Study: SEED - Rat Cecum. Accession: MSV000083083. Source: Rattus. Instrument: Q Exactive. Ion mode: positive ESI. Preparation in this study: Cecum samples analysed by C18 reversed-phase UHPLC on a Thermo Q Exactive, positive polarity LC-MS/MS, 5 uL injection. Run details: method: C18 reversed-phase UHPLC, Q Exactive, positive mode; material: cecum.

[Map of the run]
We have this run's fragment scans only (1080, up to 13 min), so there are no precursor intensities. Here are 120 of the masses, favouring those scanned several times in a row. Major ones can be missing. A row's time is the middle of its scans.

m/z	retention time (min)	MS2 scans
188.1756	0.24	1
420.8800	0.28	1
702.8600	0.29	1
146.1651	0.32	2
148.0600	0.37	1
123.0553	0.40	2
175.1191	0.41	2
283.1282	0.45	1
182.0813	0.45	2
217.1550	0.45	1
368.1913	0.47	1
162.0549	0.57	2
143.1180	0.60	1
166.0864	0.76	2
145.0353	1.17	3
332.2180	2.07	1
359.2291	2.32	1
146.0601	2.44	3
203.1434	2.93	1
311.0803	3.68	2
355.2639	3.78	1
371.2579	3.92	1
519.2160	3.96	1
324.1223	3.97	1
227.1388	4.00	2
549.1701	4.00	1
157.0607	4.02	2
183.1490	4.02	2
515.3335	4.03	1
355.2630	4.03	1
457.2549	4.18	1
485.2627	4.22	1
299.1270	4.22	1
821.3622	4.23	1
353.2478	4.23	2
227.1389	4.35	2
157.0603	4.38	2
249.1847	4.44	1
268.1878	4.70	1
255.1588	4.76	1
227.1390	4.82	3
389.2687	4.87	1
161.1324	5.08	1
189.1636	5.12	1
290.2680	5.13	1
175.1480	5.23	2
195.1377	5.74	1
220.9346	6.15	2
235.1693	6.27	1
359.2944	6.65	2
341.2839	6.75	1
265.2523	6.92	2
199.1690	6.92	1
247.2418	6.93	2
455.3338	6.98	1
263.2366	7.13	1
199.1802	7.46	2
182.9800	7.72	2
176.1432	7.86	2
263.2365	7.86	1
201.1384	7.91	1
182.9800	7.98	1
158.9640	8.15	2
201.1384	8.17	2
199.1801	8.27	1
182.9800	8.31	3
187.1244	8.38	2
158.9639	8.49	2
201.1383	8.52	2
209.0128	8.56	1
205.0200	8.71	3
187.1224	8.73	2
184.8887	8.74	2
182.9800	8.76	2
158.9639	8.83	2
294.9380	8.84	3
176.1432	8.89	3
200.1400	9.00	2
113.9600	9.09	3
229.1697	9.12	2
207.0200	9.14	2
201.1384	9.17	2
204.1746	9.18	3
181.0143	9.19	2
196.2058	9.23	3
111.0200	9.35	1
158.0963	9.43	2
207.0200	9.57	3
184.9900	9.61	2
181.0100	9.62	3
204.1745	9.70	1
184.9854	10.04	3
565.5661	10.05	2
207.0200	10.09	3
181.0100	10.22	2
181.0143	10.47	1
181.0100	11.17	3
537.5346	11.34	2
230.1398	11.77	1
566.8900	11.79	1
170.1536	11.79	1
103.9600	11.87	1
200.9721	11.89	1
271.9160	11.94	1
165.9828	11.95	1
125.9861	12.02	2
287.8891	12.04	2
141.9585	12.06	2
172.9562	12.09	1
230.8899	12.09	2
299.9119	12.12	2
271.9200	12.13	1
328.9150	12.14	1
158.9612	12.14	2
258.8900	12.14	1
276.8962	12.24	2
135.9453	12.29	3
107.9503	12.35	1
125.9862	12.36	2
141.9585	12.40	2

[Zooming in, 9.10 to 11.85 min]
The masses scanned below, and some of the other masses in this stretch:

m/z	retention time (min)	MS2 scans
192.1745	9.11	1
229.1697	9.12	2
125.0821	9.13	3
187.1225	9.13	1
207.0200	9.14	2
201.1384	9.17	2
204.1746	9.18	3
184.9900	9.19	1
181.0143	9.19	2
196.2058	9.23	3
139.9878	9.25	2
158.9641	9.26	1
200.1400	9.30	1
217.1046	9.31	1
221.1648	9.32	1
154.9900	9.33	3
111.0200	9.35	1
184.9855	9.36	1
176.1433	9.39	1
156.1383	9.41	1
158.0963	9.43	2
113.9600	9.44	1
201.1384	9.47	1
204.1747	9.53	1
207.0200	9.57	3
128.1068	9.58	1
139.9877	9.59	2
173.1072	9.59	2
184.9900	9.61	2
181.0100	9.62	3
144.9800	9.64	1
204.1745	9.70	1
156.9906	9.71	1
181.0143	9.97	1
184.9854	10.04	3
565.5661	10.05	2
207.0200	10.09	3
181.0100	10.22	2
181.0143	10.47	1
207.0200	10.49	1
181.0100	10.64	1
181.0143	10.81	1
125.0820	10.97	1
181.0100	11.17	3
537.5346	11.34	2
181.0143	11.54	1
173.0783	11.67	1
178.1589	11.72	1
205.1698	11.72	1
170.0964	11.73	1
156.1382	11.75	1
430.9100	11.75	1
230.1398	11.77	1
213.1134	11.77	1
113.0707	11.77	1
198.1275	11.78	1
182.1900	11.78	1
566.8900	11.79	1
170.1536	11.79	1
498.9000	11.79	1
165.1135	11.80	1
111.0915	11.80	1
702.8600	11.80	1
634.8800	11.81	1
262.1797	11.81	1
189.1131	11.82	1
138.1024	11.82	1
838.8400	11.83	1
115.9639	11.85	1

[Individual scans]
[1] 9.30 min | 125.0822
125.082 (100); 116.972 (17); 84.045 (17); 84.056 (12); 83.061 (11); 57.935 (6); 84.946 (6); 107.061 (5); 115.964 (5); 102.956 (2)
Tentative composition C5H9N4+.

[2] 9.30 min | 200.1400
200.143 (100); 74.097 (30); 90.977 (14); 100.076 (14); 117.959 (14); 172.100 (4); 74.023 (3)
Small ions: 100.076 C5H10NO+, 74.097 C4H12N+.

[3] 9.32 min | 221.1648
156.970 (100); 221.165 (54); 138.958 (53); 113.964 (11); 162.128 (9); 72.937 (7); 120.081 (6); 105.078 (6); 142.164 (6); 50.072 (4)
Likely inorganic or metal-containing ion. (p = 0.80)

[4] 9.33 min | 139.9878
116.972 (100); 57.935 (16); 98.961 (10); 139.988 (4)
Likely inorganic or metal-containing ion. This scan alone may not settle the call. (p = 0.78)

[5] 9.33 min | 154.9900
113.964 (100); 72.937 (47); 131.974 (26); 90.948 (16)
Likely inorganic or metal-containing ion. (p = 0.80)

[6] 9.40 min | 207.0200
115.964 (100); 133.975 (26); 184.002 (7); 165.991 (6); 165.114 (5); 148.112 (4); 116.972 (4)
Likely inorganic or metal-containing ion. This scan alone may not settle the call. (p = 0.78)

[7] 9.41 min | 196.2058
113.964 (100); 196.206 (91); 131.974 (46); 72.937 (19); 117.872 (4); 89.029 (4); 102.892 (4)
Likely inorganic or metal-containing ion. (p = 0.80)

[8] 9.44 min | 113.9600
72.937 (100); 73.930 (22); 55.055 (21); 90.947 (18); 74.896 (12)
Likely inorganic or metal-containing ion. (p = 0.80)

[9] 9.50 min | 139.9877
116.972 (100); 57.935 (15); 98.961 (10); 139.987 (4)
Likely inorganic or metal-containing ion. (p = 0.80)

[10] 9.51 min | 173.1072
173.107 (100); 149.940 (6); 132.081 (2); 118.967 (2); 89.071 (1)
Tentative composition C11H13N2+. This scan alone may not settle the call.

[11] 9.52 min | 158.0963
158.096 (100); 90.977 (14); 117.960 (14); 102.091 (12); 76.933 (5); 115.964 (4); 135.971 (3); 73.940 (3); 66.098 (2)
Likely inorganic or metal-containing ion. This scan alone may not settle the call. (p = 0.76)

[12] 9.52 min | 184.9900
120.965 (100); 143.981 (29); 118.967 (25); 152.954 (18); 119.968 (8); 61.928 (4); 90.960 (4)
Likely inorganic or metal-containing ion. (p = 0.80)

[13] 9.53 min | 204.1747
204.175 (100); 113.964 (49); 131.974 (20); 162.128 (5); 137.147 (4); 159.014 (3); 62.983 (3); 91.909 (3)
Tentative composition C14H22N+. This scan alone may not settle the call.

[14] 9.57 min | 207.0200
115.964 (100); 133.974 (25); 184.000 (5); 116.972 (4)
Likely inorganic or metal-containing ion. This scan alone may not settle the call. (p = 0.78)

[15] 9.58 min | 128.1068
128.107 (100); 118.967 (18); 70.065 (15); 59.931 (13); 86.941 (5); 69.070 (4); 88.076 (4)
Ion formula C7H14NO+; adduct and structure open.

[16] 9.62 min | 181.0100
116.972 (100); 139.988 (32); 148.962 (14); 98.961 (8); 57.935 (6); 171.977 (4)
Likely inorganic or metal-containing ion. (p = 0.80)

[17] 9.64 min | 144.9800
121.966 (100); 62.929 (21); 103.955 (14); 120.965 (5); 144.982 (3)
Likely inorganic or metal-containing ion. This scan alone may not settle the call. (p = 0.78)

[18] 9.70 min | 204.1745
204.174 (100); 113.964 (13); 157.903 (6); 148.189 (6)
Tentative composition C14H22N+.

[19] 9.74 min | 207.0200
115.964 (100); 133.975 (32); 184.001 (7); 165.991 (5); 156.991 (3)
Likely inorganic or metal-containing ion. This scan alone may not settle the call. (p = 0.78)

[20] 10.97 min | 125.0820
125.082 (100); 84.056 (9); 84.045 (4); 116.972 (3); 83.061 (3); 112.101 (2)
Ion formula C5H9N4+; adduct and structure open. (p = 1.00).
Peak assignments: m/z 83.061 C4H7N2+ (CH2N2 lost); m/z 84.056 C3H6N3+ (C2H3N lost); m/z 125.082 precursor

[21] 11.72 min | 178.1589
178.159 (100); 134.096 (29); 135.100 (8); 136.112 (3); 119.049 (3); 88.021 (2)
Ion C12H20N+, likely [M+H]+ of C12H19N; structure open. (p = 0.92).
Structure candidates, most likely first: CCCC=CC=CC1=NCCCC1 as [M+H]+ (in silico), p=0.09; 1,2,4,6-tetramethyl-3-propan-2-ylpyridin-1-ium, Cc1cc(C)[n+](C)c(C)c1C(C)C as [M]+, p=0.04; none of these, p=0.87
Peak assignments: m/z 134.096 C9H12N+ (C3H8 lost); m/z 136.112 C9H14N+ (C3H6 lost); m/z 178.159 precursor

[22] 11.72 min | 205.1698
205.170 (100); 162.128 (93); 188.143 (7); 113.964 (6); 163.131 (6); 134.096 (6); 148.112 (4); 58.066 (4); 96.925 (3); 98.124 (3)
Ion C13H21N2+, likely [M+H]+ of C13H20N2; structure open. (p = 0.94).
Structure candidates for C13H20N2 [M+H]+, most likely first: 1-(3,5-dimethylphenyl)-1,4-diazepane, Cc1cc(C)cc(N2CCCNCC2)c1, p=0.09; 1-(2,6-dimethylphenyl)-1,4-diazepane, Cc1cccc(C)c1N1CCCNCC1, p=0.05; 1-(3,4-dimethylphenyl)-1,4-diazepane, Cc1ccc(N2CCCNCC2)cc1C, p=0.05; none of these, p=0.81
Peak assignments: m/z 58.066 C3H8N+; m/z 134.096 C9H12N+ (C4H9N lost); m/z 148.112 C10H14N+ (C3H7N lost); m/z 162.128 C11H16N+ (C2H5N lost); m/z 188.143 C13H18N+ (NH3 lost); m/z 205.170 precursor

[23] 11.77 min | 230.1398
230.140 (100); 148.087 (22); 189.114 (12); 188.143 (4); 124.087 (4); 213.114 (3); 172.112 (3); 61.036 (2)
Ion formula C12H16N5+; adduct and structure open. (p = 1.00).
Peak assignments: m/z 124.087 C6H10N3+; m/z 148.087 C8H10N3+ (C4H6N2 lost); m/z 189.114 C10H13N4+ (C2H3N lost); m/z 213.114 C12H13N4+ (NH3 lost); m/z 230.140 precursor

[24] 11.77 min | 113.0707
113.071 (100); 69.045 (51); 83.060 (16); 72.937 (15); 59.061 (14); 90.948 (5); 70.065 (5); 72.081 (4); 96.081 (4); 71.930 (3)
Ion C5H9N2O+, likely [M+H]+ of C5H8N2O; structure open. (p = 0.90).
Structure candidates for C5H8N2O [M+H]+, most likely first: OCCn1ccnc1, p=0.18; none of these, p=0.82
Peak assignments: m/z 59.061 C2H7N2+ (C3H2O lost); m/z 69.045 C3H5N2+ (C2H4O lost); m/z 70.065 C4H8N+ (HNCO lost); m/z 83.060 C4H7N2+ (CH2O lost); m/z 113.071 precursor

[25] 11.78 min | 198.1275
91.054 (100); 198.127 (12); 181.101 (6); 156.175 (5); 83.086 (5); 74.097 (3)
Ion formula C14H16N+; adduct and structure open. (p = 1.00). Likely class: Benzene and substituted derivatives.
Peak assignments: m/z 83.086 C6H11+; m/z 91.054 C7H7+; m/z 181.101 C14H13+ (NH3 lost); m/z 198.127 precursor

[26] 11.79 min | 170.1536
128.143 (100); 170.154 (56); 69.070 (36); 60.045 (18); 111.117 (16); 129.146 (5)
Ion formula C10H20NO+; adduct and structure open. (p = 1.00).
Peak assignments: m/z 60.045 C2H6NO+; m/z 69.070 C5H9+; m/z 111.117 C8H15+ (C2H5NO lost); m/z 128.143 C8H18N+ (C2H2O lost); m/z 170.154 precursor

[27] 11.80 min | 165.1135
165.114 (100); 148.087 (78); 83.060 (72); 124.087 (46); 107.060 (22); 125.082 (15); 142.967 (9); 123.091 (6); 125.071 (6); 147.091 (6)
Ion formula C8H13N4+; adduct and structure open. (p = 1.00).
Peak assignments: m/z 83.060 C4H7N2+ (C4H6N2 lost); m/z 107.060 C6H7N2+ (C2H6N2 lost); m/z 123.091 C7H11N2+ (CH2N2 lost); m/z 124.087 C6H10N3+ (C2H3N lost); m/z 125.082 C5H9N4+ (C3H4 lost); m/z 148.087 C8H10N3+ (NH3 lost); m/z 165.114 precursor

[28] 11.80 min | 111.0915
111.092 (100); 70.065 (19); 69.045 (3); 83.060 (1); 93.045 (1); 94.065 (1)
Ion formula C6H11N2+; adduct and structure open. (p = 1.00).
Peak assignments: m/z 69.045 C3H5N2+ (C3H6 lost); m/z 70.065 C4H8N+ (C2H3N lost); m/z 83.060 C4H7N2+ (C2H4 lost); m/z 111.092 precursor

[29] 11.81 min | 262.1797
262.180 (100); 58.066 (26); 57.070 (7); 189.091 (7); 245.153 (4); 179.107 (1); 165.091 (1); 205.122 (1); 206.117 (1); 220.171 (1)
Ion formula C16H24NO2+; adduct and structure open. (p = 1.00).
Peak assignments: m/z 57.070 C4H9+; m/z 58.066 C3H8N+; m/z 165.091 C10H13O2+ (C6H11N lost); m/z 179.107 C11H15O2+ (C5H9N lost); m/z 189.091 C12H13O2+ (C4H11N lost); m/z 205.122 C13H17O2+ (C3H7N lost); m/z 206.117 C12H16NO2+ (C4H8 lost); m/z 245.153 C16H21O2+ (NH3 lost); m/z 262.180 precursor

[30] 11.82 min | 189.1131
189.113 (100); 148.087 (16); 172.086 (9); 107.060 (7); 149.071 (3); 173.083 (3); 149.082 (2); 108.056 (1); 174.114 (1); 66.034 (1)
Ion formula C10H13N4+; adduct and structure open. Possibly formed in the source. (p = 1.00).
Peak assignments: m/z 66.034 C4H4N+; m/z 107.060 C6H7N2+ (C4H6N2 lost); m/z 108.056 C5H6N3+ (C5H7N lost); m/z 148.087 C8H10N3+ (C2H3N lost); m/z 149.082 C7H9N4+ (C3H4 lost); m/z 172.086 C10H10N3+ (NH3 lost); m/z 173.083 C9H9N4+ (CH4 lost); m/z 189.113 precursor

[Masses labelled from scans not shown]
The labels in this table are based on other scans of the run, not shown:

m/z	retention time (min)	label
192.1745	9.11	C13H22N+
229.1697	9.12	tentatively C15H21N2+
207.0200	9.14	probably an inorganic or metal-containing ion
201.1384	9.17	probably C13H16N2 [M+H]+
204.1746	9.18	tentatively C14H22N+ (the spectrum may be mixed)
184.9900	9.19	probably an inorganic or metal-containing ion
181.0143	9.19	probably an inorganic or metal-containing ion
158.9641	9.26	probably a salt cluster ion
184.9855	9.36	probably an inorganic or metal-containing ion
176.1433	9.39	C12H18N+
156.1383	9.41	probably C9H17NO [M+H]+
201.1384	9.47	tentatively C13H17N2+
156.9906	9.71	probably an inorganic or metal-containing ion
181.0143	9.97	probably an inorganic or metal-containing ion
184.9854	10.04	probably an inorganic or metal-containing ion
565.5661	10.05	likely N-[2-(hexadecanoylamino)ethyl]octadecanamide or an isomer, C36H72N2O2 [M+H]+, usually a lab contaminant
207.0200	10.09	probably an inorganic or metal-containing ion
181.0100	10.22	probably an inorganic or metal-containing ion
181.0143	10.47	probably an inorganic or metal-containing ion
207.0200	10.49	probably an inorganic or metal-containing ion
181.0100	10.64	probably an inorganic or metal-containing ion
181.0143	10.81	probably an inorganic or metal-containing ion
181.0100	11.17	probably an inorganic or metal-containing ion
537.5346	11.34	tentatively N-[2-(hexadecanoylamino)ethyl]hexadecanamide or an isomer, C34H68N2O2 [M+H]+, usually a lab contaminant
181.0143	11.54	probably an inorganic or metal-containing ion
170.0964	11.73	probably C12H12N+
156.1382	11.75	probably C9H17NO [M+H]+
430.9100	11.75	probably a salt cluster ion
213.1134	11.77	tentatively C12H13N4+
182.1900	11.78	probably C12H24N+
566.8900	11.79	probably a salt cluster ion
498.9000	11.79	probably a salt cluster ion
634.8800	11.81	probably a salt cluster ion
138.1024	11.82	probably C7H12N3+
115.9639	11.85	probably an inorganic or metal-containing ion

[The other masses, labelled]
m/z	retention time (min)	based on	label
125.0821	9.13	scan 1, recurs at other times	tentatively C5H9N4+ (perhaps background, or a peak's tail)
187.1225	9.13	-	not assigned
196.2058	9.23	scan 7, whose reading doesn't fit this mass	not assigned
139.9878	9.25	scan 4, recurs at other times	probably an inorganic or metal-containing ion (perhaps background, or a peak's tail)
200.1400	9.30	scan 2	not assigned
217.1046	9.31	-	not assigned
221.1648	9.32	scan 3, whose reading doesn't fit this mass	not assigned
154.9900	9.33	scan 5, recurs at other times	probably an inorganic or metal-containing ion (perhaps background, or a peak's tail)
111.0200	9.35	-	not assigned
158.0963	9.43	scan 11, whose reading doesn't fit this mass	not assigned
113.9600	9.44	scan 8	probably an inorganic or metal-containing ion
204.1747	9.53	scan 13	tentatively C14H22N+
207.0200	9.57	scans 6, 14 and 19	probably an inorganic or metal-containing ion
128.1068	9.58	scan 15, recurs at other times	probably C7H14NO+ (perhaps background, or a peak's tail)
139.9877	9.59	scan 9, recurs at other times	probably an inorganic or metal-containing ion (perhaps background, or a peak's tail)
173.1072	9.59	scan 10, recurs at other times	tentatively C11H13N2+ (perhaps background, or a peak's tail)
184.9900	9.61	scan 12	probably an inorganic or metal-containing ion
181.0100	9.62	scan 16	probably an inorganic or metal-containing ion
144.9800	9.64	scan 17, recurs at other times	probably an inorganic or metal-containing ion (perhaps background, or a peak's tail)
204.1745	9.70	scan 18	tentatively C14H22N+
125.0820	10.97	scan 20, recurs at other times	C5H9N4+ (perhaps background, or a peak's tail)
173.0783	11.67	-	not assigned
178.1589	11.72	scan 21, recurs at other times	probably C12H19N [M+H]+ (perhaps background, or a peak's tail)
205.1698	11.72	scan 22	probably C13H20N2 [M+H]+
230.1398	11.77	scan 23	C12H16N5+
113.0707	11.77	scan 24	probably C5H8N2O [M+H]+
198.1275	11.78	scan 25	C14H16N+
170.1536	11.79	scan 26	C10H20NO+
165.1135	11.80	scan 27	C8H13N4+
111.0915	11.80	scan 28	C6H11N2+
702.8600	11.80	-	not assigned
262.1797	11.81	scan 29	C16H24NO2+
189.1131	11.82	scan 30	C10H13N4+
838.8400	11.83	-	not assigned